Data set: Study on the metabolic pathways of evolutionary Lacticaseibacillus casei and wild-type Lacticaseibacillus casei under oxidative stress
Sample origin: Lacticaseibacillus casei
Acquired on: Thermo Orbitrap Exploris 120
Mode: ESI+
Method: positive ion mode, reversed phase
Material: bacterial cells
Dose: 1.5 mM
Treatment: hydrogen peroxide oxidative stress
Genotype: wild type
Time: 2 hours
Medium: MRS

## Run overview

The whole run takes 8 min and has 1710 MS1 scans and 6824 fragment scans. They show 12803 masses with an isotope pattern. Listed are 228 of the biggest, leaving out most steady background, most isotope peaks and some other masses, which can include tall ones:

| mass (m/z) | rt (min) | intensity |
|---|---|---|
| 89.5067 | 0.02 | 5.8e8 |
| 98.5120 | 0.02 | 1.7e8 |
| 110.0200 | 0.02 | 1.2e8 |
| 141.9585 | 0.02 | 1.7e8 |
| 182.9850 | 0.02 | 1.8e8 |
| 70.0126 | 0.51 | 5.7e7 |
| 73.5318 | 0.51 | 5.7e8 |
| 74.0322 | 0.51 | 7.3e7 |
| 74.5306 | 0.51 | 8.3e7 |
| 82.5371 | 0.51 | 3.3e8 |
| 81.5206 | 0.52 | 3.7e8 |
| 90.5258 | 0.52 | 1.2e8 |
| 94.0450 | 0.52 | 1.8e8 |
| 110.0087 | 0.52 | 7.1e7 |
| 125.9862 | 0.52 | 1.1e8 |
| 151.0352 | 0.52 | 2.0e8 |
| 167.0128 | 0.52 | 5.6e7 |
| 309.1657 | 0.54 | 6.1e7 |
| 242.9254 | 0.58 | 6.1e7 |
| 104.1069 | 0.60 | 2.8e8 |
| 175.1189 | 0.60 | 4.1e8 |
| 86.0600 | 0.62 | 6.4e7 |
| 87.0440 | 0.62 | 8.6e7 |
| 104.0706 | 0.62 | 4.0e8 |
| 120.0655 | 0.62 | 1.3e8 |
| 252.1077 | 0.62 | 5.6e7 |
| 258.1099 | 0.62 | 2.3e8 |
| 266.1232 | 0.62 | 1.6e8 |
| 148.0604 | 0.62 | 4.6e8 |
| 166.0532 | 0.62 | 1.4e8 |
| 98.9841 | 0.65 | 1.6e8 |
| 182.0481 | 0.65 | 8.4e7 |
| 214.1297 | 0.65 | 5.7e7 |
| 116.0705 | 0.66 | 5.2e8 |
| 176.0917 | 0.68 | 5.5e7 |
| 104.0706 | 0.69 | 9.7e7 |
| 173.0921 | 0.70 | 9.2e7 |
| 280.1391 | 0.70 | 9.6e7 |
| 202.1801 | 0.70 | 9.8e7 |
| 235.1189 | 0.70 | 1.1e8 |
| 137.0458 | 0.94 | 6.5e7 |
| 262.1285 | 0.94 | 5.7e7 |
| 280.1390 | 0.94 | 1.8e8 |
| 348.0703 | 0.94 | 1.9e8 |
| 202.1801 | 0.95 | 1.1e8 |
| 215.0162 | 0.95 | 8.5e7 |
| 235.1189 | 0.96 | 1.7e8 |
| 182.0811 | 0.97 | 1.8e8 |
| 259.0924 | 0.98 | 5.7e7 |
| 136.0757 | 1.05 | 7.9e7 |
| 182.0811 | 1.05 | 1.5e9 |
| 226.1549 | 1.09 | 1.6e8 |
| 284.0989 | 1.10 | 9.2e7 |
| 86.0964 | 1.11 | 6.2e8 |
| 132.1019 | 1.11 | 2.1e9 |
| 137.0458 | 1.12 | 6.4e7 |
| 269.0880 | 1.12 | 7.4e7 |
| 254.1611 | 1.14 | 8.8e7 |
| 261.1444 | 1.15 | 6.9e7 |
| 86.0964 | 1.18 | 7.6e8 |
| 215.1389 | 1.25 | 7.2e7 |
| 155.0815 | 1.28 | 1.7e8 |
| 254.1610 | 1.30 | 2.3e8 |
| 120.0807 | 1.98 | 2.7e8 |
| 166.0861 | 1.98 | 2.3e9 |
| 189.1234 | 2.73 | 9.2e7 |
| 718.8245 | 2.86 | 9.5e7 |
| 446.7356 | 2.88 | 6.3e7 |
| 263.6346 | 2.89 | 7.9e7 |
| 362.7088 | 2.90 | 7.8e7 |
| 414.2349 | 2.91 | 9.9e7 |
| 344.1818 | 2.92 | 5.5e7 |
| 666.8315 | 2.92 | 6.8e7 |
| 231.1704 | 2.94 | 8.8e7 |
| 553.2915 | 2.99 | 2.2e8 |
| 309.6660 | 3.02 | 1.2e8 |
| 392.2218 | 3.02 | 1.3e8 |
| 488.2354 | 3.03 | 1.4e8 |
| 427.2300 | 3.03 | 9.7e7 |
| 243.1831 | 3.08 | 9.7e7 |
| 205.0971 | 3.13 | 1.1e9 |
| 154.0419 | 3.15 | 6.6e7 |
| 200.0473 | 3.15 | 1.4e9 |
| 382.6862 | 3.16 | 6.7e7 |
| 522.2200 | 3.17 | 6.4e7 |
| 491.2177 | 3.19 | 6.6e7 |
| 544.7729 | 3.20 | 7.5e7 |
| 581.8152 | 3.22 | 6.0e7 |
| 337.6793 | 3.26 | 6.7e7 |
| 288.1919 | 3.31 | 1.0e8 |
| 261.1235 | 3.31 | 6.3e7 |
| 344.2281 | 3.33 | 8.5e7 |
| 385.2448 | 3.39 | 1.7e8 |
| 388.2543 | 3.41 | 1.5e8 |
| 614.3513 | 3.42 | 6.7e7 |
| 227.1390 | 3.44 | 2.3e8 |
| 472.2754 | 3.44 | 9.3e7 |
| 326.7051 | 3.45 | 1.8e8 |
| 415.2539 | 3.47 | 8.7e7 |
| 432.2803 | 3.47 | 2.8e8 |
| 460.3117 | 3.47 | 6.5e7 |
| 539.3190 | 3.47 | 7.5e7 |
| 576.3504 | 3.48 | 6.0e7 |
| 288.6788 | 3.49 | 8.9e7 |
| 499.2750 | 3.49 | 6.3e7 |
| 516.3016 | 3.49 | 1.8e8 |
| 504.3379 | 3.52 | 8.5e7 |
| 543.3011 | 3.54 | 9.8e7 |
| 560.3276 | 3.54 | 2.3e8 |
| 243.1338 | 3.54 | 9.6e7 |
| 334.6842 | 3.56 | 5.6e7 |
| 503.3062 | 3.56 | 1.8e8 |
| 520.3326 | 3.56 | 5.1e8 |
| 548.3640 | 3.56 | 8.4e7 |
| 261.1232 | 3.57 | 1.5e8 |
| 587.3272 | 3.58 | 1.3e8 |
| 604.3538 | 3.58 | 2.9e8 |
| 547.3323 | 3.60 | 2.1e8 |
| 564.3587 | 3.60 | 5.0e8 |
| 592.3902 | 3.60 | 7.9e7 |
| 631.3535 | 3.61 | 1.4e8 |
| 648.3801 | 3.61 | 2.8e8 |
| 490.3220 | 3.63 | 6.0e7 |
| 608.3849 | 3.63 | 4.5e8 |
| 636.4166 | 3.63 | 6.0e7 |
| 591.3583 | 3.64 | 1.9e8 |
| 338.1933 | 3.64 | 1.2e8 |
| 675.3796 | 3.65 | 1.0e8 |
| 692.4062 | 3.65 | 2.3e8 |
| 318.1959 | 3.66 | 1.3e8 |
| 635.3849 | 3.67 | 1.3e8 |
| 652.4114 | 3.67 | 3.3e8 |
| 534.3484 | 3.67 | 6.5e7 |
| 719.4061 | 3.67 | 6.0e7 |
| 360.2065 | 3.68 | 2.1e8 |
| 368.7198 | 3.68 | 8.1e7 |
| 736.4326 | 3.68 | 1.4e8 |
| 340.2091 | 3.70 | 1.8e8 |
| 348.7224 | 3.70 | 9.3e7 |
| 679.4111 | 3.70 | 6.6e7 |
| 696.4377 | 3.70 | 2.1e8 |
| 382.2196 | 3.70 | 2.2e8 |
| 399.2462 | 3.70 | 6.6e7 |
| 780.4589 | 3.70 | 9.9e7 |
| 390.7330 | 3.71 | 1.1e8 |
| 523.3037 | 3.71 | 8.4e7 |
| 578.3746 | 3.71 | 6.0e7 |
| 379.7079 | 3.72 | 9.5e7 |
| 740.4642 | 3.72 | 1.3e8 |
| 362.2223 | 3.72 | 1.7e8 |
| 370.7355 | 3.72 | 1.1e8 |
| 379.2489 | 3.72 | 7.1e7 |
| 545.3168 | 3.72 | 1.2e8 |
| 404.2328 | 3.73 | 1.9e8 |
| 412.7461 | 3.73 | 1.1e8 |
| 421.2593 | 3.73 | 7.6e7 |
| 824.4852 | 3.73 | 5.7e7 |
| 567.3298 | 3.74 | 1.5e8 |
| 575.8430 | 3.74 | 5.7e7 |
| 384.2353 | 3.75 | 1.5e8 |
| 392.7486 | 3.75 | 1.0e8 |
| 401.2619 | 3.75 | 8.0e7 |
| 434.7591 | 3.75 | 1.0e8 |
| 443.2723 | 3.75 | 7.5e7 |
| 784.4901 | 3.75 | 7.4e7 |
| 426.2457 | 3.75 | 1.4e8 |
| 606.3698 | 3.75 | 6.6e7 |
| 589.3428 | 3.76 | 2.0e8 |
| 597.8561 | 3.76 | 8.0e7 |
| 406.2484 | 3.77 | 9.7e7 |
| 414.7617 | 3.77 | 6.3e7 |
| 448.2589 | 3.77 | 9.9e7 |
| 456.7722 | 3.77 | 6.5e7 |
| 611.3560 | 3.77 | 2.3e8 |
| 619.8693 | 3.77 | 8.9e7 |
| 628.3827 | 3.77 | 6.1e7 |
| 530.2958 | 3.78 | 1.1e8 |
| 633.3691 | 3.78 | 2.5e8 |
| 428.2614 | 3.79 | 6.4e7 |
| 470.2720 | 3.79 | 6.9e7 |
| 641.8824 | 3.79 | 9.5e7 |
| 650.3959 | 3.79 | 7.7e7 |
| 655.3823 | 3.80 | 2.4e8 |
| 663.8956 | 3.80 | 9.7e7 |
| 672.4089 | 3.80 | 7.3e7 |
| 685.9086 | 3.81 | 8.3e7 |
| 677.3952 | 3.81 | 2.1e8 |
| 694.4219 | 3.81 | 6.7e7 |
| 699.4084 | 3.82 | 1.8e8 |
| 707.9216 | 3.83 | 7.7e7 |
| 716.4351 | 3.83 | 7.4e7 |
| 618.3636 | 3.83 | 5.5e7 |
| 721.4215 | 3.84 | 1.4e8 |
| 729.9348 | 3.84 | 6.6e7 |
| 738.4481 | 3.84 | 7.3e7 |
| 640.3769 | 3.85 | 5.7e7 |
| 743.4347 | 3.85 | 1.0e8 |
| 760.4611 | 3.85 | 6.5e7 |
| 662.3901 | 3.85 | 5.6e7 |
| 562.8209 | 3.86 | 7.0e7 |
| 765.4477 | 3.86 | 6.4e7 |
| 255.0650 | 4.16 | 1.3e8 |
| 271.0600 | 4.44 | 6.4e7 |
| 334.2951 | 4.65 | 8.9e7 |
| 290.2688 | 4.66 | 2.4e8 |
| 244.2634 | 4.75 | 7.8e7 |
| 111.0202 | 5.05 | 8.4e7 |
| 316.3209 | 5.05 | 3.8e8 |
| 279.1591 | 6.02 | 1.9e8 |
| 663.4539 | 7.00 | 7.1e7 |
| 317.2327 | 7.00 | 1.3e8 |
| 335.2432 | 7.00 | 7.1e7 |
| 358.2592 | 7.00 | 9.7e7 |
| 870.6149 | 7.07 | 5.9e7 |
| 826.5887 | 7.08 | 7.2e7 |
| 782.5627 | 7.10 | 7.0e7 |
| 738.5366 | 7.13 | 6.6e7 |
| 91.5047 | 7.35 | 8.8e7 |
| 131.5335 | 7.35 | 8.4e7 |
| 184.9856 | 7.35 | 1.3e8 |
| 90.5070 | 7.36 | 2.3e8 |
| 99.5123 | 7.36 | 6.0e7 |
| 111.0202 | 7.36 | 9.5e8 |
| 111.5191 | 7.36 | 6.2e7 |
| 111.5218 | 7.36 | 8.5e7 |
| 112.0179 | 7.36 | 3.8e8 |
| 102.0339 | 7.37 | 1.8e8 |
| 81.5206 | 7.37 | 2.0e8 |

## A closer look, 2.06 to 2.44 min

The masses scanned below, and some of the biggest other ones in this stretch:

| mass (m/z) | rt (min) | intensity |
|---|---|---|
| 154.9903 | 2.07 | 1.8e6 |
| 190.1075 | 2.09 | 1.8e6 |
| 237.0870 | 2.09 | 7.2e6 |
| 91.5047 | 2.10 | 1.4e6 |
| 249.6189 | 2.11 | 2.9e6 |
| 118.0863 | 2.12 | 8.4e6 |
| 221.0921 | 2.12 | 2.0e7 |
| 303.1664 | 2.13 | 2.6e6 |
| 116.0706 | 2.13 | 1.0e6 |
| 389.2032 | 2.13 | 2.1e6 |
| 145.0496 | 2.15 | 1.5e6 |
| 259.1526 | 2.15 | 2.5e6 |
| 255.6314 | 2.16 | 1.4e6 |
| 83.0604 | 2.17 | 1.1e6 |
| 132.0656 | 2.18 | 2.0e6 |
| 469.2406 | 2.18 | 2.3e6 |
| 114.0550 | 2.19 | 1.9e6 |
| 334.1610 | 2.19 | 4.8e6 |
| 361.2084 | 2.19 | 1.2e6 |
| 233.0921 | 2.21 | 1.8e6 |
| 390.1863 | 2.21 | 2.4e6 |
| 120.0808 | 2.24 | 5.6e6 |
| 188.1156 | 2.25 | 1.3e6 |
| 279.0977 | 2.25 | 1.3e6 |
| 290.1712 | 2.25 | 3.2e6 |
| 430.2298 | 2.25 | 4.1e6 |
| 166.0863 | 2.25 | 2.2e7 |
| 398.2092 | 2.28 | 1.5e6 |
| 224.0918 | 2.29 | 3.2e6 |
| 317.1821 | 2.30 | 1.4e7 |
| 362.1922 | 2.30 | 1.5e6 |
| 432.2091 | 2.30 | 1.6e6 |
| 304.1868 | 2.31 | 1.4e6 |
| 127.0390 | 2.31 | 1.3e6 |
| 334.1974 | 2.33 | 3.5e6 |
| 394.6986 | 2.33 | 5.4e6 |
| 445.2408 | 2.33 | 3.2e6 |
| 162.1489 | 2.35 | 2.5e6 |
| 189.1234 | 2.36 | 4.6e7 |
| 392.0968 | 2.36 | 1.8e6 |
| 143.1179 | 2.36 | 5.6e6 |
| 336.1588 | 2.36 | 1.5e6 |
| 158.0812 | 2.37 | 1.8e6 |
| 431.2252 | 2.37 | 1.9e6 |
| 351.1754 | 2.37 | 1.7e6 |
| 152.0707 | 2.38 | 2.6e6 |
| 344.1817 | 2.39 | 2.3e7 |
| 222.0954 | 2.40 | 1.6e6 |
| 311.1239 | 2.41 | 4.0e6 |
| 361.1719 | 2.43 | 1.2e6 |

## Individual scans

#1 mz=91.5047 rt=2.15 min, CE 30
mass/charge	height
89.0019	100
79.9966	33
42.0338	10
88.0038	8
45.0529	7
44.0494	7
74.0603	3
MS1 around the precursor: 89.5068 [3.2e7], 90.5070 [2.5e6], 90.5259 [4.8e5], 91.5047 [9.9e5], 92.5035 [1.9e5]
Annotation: No formula scored well. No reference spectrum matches.

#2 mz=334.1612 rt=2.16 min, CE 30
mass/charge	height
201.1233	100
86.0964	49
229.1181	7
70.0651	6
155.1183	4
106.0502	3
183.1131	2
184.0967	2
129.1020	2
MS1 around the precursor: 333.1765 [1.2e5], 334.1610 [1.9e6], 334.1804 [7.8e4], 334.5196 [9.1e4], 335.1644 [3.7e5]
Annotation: Ion C13H24N3O7+, likely [M+H]+ of C13H23N3O7; structure open. Confidence 0.98.
Peak formulas, by exact mass:
  70.0651 C4H8N+
  86.0964 C5H12N+
  201.1233 C9H17N2O3+
  229.1181 C10H17N2O4+

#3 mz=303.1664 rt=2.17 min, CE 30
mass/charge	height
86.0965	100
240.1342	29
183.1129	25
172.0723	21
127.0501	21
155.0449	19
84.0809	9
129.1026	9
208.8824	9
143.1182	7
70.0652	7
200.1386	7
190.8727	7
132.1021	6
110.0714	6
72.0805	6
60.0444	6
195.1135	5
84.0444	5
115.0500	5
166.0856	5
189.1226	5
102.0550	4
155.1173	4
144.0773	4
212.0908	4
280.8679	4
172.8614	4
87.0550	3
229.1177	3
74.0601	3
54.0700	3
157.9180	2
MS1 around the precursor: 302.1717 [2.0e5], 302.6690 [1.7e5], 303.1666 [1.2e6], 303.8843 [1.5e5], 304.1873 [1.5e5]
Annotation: Ion C12H23N4O5+, likely [M+H]+ of C12H22N4O5; structure open. Confidence 0.97.
Peak formulas, by exact mass:
  60.0444 C2H6NO+
  70.0652 C4H8N+
  72.0805 C4H10N+
  84.0444 C4H6NO+
  84.0809 C5H10N+
  86.0965 C5H12N+
  102.0550 C4H8NO2+
  110.0714 C5H8N3+
  115.0500 C4H7N2O2+
  127.0501 C5H7N2O2+
  129.1026 C6H13N2O+
  132.1021 C6H14NO2+
  143.1182 C7H15N2O+
  144.0773 C5H10N3O2+
  155.0449 C6H7N2O3+
  155.1173 C8H15N2O+
  166.0856 C9H12NO2+
  172.0723 C6H10N3O3+
  183.1129 C9H15N2O2+
  189.1226 C8H17N2O3+
  195.1135 C10H15N2O2+
  200.1386 C9H18N3O2+
  212.0908 C10H14NO4+ loss of C2H9N3O
  240.1342 C11H18N3O3+ loss of CH5NO2
Structure candidates for C12H22N4O5 [M+H]+, most likely first:
  Gly-Asn-Ile, CCC(C)C(NC(=O)C(CC(N)=O)NC(=O)CN)C(=O)O, p=26%
  Neuromedin B (1-3), CC(C)CC(NC(=O)C(CC(N)=O)NC(=O)CN)C(=O)O, p=3%
  not listed, p=71%

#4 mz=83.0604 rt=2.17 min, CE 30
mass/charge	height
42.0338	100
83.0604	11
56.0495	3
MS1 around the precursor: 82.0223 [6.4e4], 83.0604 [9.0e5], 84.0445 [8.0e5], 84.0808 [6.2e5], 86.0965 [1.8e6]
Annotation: Ion formula C4H7N2+; adduct and structure open. Confidence 0.99.
Peak formulas, by exact mass:
  42.0338 C2H4N+ loss of C2H3N
  83.0604 C4H7N2+ (precursor)

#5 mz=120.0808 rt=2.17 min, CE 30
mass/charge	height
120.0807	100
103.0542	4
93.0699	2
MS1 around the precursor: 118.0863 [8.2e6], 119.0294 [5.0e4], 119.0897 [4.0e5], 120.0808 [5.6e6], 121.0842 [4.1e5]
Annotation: Ion formula C8H10N+; adduct and structure open. Possibly formed in the source. Confidence 1.00.
Peak formulas, by exact mass:
  93.0699 C7H9+ loss of HCN
  103.0542 C8H7+ loss of NH3
  120.0807 C8H10N+ (precursor)

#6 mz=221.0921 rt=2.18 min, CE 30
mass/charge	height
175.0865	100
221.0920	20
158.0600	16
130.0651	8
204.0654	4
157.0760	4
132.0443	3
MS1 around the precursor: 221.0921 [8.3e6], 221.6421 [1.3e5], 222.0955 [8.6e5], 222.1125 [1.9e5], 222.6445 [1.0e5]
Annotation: Ion C11H13N2O3+, likely [M+H]+ of C11H12N2O3; structure open. Confidence 0.97. Likely class: Indoles and derivatives.
Peak formulas, by exact mass:
  130.0651 C9H8N+ loss of C2H5NO3
  158.0600 C10H8NO+ loss of CH5NO2
  175.0865 C10H11N2O+ loss of CH2O2
  221.0920 C11H13N2O3+ (precursor)
Structure candidates for C11H12N2O3 [M+H]+, most likely first:
  Oxindolylalanine, NC(CC1C(=O)Nc2ccccc21)C(=O)O, p=52%
  O=C(O)C1CC2c3ccccc3NOC2N1, p=4%
  2-(3-amino-2-oxo-3,4-dihydro-1H-quinolin-4-yl)acetic acid, NC1C(=O)Nc2ccccc2C1CC(=O)O, p=4%
  O=C(O)C1CC2(O)c3ccccc3NC2N1, p=3%
  not listed, p=37%

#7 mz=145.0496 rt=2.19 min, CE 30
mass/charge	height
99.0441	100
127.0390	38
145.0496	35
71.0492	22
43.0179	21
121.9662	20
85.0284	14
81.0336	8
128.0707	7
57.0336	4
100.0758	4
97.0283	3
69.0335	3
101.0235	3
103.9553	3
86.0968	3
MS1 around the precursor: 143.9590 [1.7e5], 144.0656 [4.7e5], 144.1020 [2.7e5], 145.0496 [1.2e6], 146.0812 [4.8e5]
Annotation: Ion formula C6H9O4+; adduct and structure open. Confidence 1.00.
Peak formulas, by exact mass:
  43.0179 C2H3O+
  57.0336 C3H5O+ loss of C3H4O3
  71.0492 C4H7O+ loss of C2H2O3
  81.0336 C5H5O+ loss of CH2O2 + H2O
  85.0284 C4H5O2+ loss of C2H4O2
  99.0441 C5H7O2+ loss of CH2O2
  127.0390 C6H7O3+ loss of H2O
  145.0496 C6H9O4+ (precursor)

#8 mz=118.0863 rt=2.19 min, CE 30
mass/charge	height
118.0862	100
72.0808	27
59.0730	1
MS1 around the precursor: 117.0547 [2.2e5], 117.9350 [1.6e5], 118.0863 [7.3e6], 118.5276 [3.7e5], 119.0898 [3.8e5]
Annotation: Ion formula C5H12NO2+; adduct and structure open. Confidence 0.99.
Peak formulas, by exact mass:
  72.0808 C4H10N+ loss of CH2O2
  118.0862 C5H12NO2+ (precursor)

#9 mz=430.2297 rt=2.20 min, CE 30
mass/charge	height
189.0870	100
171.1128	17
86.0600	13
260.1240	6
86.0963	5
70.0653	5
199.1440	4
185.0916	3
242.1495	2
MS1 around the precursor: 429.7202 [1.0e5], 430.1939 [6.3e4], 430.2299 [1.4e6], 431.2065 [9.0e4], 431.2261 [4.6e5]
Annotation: Ion C18H32N5O7+, likely [M+H]+ of C18H31N5O7; structure open. Confidence 0.99.
Peak formulas, by exact mass:
  70.0653 C4H8N+
  86.0600 C4H8NO+
  86.0963 C5H12N+
  171.1128 C8H15N2O2+
  189.0870 C7H13N2O4+
  199.1440 C10H19N2O2+
  260.1240 C10H18N3O5+

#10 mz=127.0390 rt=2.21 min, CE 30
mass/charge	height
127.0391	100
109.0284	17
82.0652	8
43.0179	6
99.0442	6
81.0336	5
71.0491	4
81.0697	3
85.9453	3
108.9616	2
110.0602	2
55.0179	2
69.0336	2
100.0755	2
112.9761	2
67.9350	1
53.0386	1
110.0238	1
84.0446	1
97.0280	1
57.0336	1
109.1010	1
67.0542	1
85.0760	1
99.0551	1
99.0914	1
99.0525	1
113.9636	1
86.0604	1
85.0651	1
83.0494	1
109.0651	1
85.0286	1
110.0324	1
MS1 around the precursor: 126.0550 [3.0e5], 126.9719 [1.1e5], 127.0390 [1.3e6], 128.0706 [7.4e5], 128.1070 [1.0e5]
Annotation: Ion formula C6H7O3+; adduct and structure open. Confidence 1.00.
Peak formulas, by exact mass:
  43.0179 C2H3O+ loss of C4H4O2
  53.0386 C4H5+ loss of C2H2O3
  55.0179 C3H3O+ loss of C3H4O2
  57.0336 C3H5O+ loss of C3H2O2
  69.0336 C4H5O+ loss of C2H2O2
  71.0491 C4H7O+ loss of C2O2
  81.0336 C5H5O+ loss of CH2O2
  97.0280 C5H5O2+ loss of CH2O
  99.0442 C5H7O2+ loss of CO
  109.0284 C6H5O2+ loss of H2O
  127.0391 C6H7O3+ (precursor)

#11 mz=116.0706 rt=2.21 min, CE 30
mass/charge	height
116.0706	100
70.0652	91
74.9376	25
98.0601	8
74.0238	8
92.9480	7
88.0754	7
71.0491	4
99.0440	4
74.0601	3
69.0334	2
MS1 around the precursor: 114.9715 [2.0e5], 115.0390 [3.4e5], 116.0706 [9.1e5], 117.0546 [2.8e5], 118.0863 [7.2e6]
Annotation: Ion formula C5H10NO2+; adduct and structure open. Possibly formed in the source. Confidence 1.00.
Peak formulas, by exact mass:
  70.0652 C4H8N+ loss of CH2O2
  71.0491 C4H7O+ loss of CH3NO
  74.0238 C2H4NO2+ loss of C3H6
  88.0754 C4H10NO+ loss of CO
  98.0601 C5H8NO+ loss of H2O
  99.0440 C5H7O2+ loss of NH3
  116.0706 C5H10NO2+ (precursor)

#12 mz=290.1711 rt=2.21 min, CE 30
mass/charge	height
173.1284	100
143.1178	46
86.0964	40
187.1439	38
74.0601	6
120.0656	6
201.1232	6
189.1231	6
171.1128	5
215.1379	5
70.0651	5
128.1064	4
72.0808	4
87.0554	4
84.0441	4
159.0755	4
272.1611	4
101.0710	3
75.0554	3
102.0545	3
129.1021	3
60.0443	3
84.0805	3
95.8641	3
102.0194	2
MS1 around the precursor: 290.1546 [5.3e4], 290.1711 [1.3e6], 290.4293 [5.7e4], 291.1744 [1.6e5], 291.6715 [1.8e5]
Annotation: Ion C12H24N3O5+, likely [M+H]+ of C12H23N3O5; structure open. Confidence 0.96.
Peak formulas, by exact mass:
  70.0651 C4H8N+
  72.0808 C4H10N+
  74.0601 C3H8NO+
  86.0964 C5H12N+
  87.0554 C3H7N2O+
  120.0656 C4H10NO3+
  128.1064 C7H14NO+
  143.1178 C7H15N2O+
  171.1128 C8H15N2O2+
  173.1284 C8H17N2O2+
  187.1439 C9H19N2O2+
  189.1231 C8H17N2O3+
  201.1232 C9H17N2O3+ loss of C3H7NO2
Structure candidates for C12H23N3O5 [M+H]+, most likely first:
  Leu-Ser-Ala, CC(C)CC(N)C(=O)NC(CO)C(=O)NC(C)C(=O)O, p=8%
  Ser-Leu-Ala, CC(C)CC(NC(=O)C(N)CO)C(=O)NC(C)C(=O)O, p=7%
  Gly-Leu-Thr, CC(C)CC(NC(=O)CN)C(=O)NC(C(=O)O)C(C)O, p=6%
  not listed, p=79%

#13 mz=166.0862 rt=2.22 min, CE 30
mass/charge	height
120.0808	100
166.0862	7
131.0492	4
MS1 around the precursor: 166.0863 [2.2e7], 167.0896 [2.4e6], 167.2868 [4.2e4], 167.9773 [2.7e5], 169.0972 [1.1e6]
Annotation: Putatively Phenylalanine (C9H11NO2, [M+H]+): C(N)(Cc1ccccc1)C(=O)O.
Peak formulas, by exact mass:
  120.0808 C8H10N+ loss of CH2O2
  131.0492 C9H7O+ loss of H2O + NH3
  166.0862 C9H12NO2+ (precursor)

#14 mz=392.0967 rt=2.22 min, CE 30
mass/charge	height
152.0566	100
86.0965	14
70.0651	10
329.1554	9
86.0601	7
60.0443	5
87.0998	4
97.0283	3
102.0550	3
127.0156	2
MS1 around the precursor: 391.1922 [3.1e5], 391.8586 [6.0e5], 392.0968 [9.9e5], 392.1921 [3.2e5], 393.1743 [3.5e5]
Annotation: Ion C12H19N5O8P+, likely [M+H]+ of C12H18N5O8P; structure open. Confidence 0.96. Likely class: Purine nucleotides.
Peak formulas, by exact mass:
  60.0443 C2H6NO+
  70.0651 C4H8N+
  86.0601 C4H8NO+
  86.0965 C5H12N+
  152.0566 C5H6N5O+
Structure candidates for C12H18N5O8P [M+H]+, most likely first:
  CCOP(=O)(O)OC1C(CO)OC(n2cnc3c(=O)[nH]c(N)nc32)C1O, p=45%
  CCOP(=O)(O)OCC1OC(n2cnc3c(=O)[nH]c(N)nc32)C(O)C1O (in silico), p=7%
  not listed, p=48%

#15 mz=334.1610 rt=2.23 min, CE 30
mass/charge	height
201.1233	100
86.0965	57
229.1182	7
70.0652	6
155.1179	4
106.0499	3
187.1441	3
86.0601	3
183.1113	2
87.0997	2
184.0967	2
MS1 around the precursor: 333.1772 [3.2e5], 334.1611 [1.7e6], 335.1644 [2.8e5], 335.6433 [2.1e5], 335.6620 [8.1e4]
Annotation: Ion C13H24N3O7+, likely [M+H]+ of C13H23N3O7; structure open. Confidence 0.98.
Peak formulas, by exact mass:
  70.0652 C4H8N+
  86.0965 C5H12N+
  201.1233 C9H17N2O3+
  229.1182 C10H17N2O4+

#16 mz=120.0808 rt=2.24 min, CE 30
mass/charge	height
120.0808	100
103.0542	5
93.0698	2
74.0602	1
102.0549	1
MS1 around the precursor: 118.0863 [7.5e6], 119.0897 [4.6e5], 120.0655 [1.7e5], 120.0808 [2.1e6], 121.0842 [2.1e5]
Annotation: Ion formula C8H10N+; adduct and structure open. Possibly formed in the source. Confidence 1.00.
Peak formulas, by exact mass:
  93.0698 C7H9+ loss of HCN
  103.0542 C8H7+ loss of NH3
  120.0808 C8H10N+ (precursor)

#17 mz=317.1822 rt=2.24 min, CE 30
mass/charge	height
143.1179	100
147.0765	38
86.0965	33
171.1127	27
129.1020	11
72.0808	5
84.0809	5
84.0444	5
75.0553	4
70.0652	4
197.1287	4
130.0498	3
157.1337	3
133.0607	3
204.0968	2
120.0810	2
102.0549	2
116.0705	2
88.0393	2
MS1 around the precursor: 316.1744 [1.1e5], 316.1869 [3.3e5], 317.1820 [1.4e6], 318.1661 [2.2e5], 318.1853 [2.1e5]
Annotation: Ion C13H25N4O5+, likely [M+H]+ of C13H24N4O5; structure open. Confidence 0.97.
Peak formulas, by exact mass:
  70.0652 C4H8N+
  72.0808 C4H10N+
  75.0553 C2H7N2O+
  84.0444 C4H6NO+
  84.0809 C5H10N+
  86.0965 C5H12N+
  129.1020 C6H13N2O+
  143.1179 C7H15N2O+
  147.0765 C5H11N2O3+
  171.1127 C8H15N2O2+

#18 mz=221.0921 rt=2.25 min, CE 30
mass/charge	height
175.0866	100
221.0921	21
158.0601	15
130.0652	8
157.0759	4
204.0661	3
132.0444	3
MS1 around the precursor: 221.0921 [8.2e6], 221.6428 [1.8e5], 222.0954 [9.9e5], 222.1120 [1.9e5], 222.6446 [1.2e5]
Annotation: Ion C11H13N2O3+, likely [M+H]+ of C11H12N2O3; structure open. Confidence 0.97. Likely class: Indoles and derivatives.
Peak formulas, by exact mass:
  130.0652 C9H8N+ loss of C2H5NO3
  158.0601 C10H8NO+ loss of CH5NO2
  175.0866 C10H11N2O+ loss of CH2O2
  221.0921 C11H13N2O3+ (precursor)
Structure candidates for C11H12N2O3 [M+H]+, most likely first:
  Oxindolylalanine, NC(CC1C(=O)Nc2ccccc21)C(=O)O, p=52%
  O=C(O)C1CC2c3ccccc3NOC2N1, p=4%
  2-(3-amino-2-oxo-3,4-dihydro-1H-quinolin-4-yl)acetic acid, NC1C(=O)Nc2ccccc2C1CC(=O)O, p=4%
  O=C(O)C1CC2(O)c3ccccc3NC2N1, p=3%
  not listed, p=37%

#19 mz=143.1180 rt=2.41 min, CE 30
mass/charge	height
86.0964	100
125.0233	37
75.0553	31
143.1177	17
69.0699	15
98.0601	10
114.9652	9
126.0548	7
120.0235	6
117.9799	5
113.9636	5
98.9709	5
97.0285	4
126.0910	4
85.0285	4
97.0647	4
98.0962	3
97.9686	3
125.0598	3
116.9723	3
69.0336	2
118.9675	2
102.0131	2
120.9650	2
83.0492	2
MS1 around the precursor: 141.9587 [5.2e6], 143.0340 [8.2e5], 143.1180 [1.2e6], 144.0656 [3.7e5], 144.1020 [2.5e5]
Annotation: Ion formula C7H15N2O+; adduct and structure open. Possibly formed in the source. Confidence 0.97.
Peak formulas, by exact mass:
  69.0699 C5H9+ loss of C2H6N2O
  75.0553 C2H7N2O+ loss of C5H8
  86.0964 C5H12N+ loss of C2H3NO
  98.0601 C5H8NO+ loss of C2H7N
  126.0910 C7H12NO+ loss of NH3
  143.1177 C7H15N2O+ (precursor)

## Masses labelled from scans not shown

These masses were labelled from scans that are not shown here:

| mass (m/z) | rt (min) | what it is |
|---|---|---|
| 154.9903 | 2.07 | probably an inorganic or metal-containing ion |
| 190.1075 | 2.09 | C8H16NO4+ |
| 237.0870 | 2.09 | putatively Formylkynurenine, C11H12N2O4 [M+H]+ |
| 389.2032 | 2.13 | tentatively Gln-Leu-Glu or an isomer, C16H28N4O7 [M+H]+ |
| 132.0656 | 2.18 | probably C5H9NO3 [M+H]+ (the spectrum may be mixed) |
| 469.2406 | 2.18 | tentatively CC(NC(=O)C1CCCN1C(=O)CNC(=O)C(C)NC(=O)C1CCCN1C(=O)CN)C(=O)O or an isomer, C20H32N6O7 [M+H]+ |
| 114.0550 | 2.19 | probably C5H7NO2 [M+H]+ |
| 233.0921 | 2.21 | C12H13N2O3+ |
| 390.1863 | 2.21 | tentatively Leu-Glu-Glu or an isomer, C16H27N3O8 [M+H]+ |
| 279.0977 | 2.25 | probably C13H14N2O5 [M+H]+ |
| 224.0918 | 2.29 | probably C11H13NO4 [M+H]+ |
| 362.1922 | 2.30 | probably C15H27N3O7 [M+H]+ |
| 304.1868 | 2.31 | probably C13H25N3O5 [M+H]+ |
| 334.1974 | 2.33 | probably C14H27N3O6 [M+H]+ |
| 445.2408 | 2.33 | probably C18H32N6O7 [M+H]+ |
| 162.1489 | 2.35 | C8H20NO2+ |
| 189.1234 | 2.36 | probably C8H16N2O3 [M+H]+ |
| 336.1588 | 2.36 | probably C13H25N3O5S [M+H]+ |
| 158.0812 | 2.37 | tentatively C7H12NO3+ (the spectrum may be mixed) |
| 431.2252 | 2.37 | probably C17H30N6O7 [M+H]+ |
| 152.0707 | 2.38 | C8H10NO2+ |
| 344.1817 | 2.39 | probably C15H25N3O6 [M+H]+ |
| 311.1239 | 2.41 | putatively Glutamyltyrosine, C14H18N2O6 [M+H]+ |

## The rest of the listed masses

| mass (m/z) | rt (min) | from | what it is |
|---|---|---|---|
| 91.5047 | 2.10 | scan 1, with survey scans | probably an isotope peak of 89.5068 |
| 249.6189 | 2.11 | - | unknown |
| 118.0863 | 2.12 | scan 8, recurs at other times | C5H12NO2+ (perhaps background, or a peak's tail) |
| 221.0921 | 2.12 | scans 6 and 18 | probably C11H12N2O3 [M+H]+ |
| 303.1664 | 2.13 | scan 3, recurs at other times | probably C12H22N4O5 [M+H]+ (perhaps background, or a peak's tail) |
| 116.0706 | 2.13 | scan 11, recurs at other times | C5H10NO2+ (perhaps background, or a peak's tail) |
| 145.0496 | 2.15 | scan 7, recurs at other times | C6H9O4+ (perhaps background, or a peak's tail) |
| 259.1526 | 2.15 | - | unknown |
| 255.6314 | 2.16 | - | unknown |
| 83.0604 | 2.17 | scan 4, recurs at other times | C4H7N2+ (perhaps background, or a peak's tail) |
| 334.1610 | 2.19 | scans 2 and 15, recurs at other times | probably C13H23N3O7 [M+H]+ (perhaps background, or a peak's tail) |
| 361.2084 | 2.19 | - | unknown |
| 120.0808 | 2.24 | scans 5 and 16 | C8H10N+ |
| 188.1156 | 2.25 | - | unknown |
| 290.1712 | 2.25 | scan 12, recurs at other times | probably C12H23N3O5 [M+H]+ (perhaps background, or a peak's tail) |
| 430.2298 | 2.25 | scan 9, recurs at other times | probably C18H31N5O7 [M+H]+ (perhaps background, or a peak's tail) |
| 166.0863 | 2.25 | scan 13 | putatively Phenylalanine, C9H11NO2 [M+H]+ |
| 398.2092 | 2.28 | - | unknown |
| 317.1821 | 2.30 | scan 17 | probably C13H24N4O5 [M+H]+ |
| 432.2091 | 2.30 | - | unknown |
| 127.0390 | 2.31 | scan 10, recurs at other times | C6H7O3+ (perhaps background, or a peak's tail) |
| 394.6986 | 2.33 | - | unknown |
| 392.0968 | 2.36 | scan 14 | probably C12H18N5O8P [M+H]+ |
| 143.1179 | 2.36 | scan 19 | C7H15N2O+ |
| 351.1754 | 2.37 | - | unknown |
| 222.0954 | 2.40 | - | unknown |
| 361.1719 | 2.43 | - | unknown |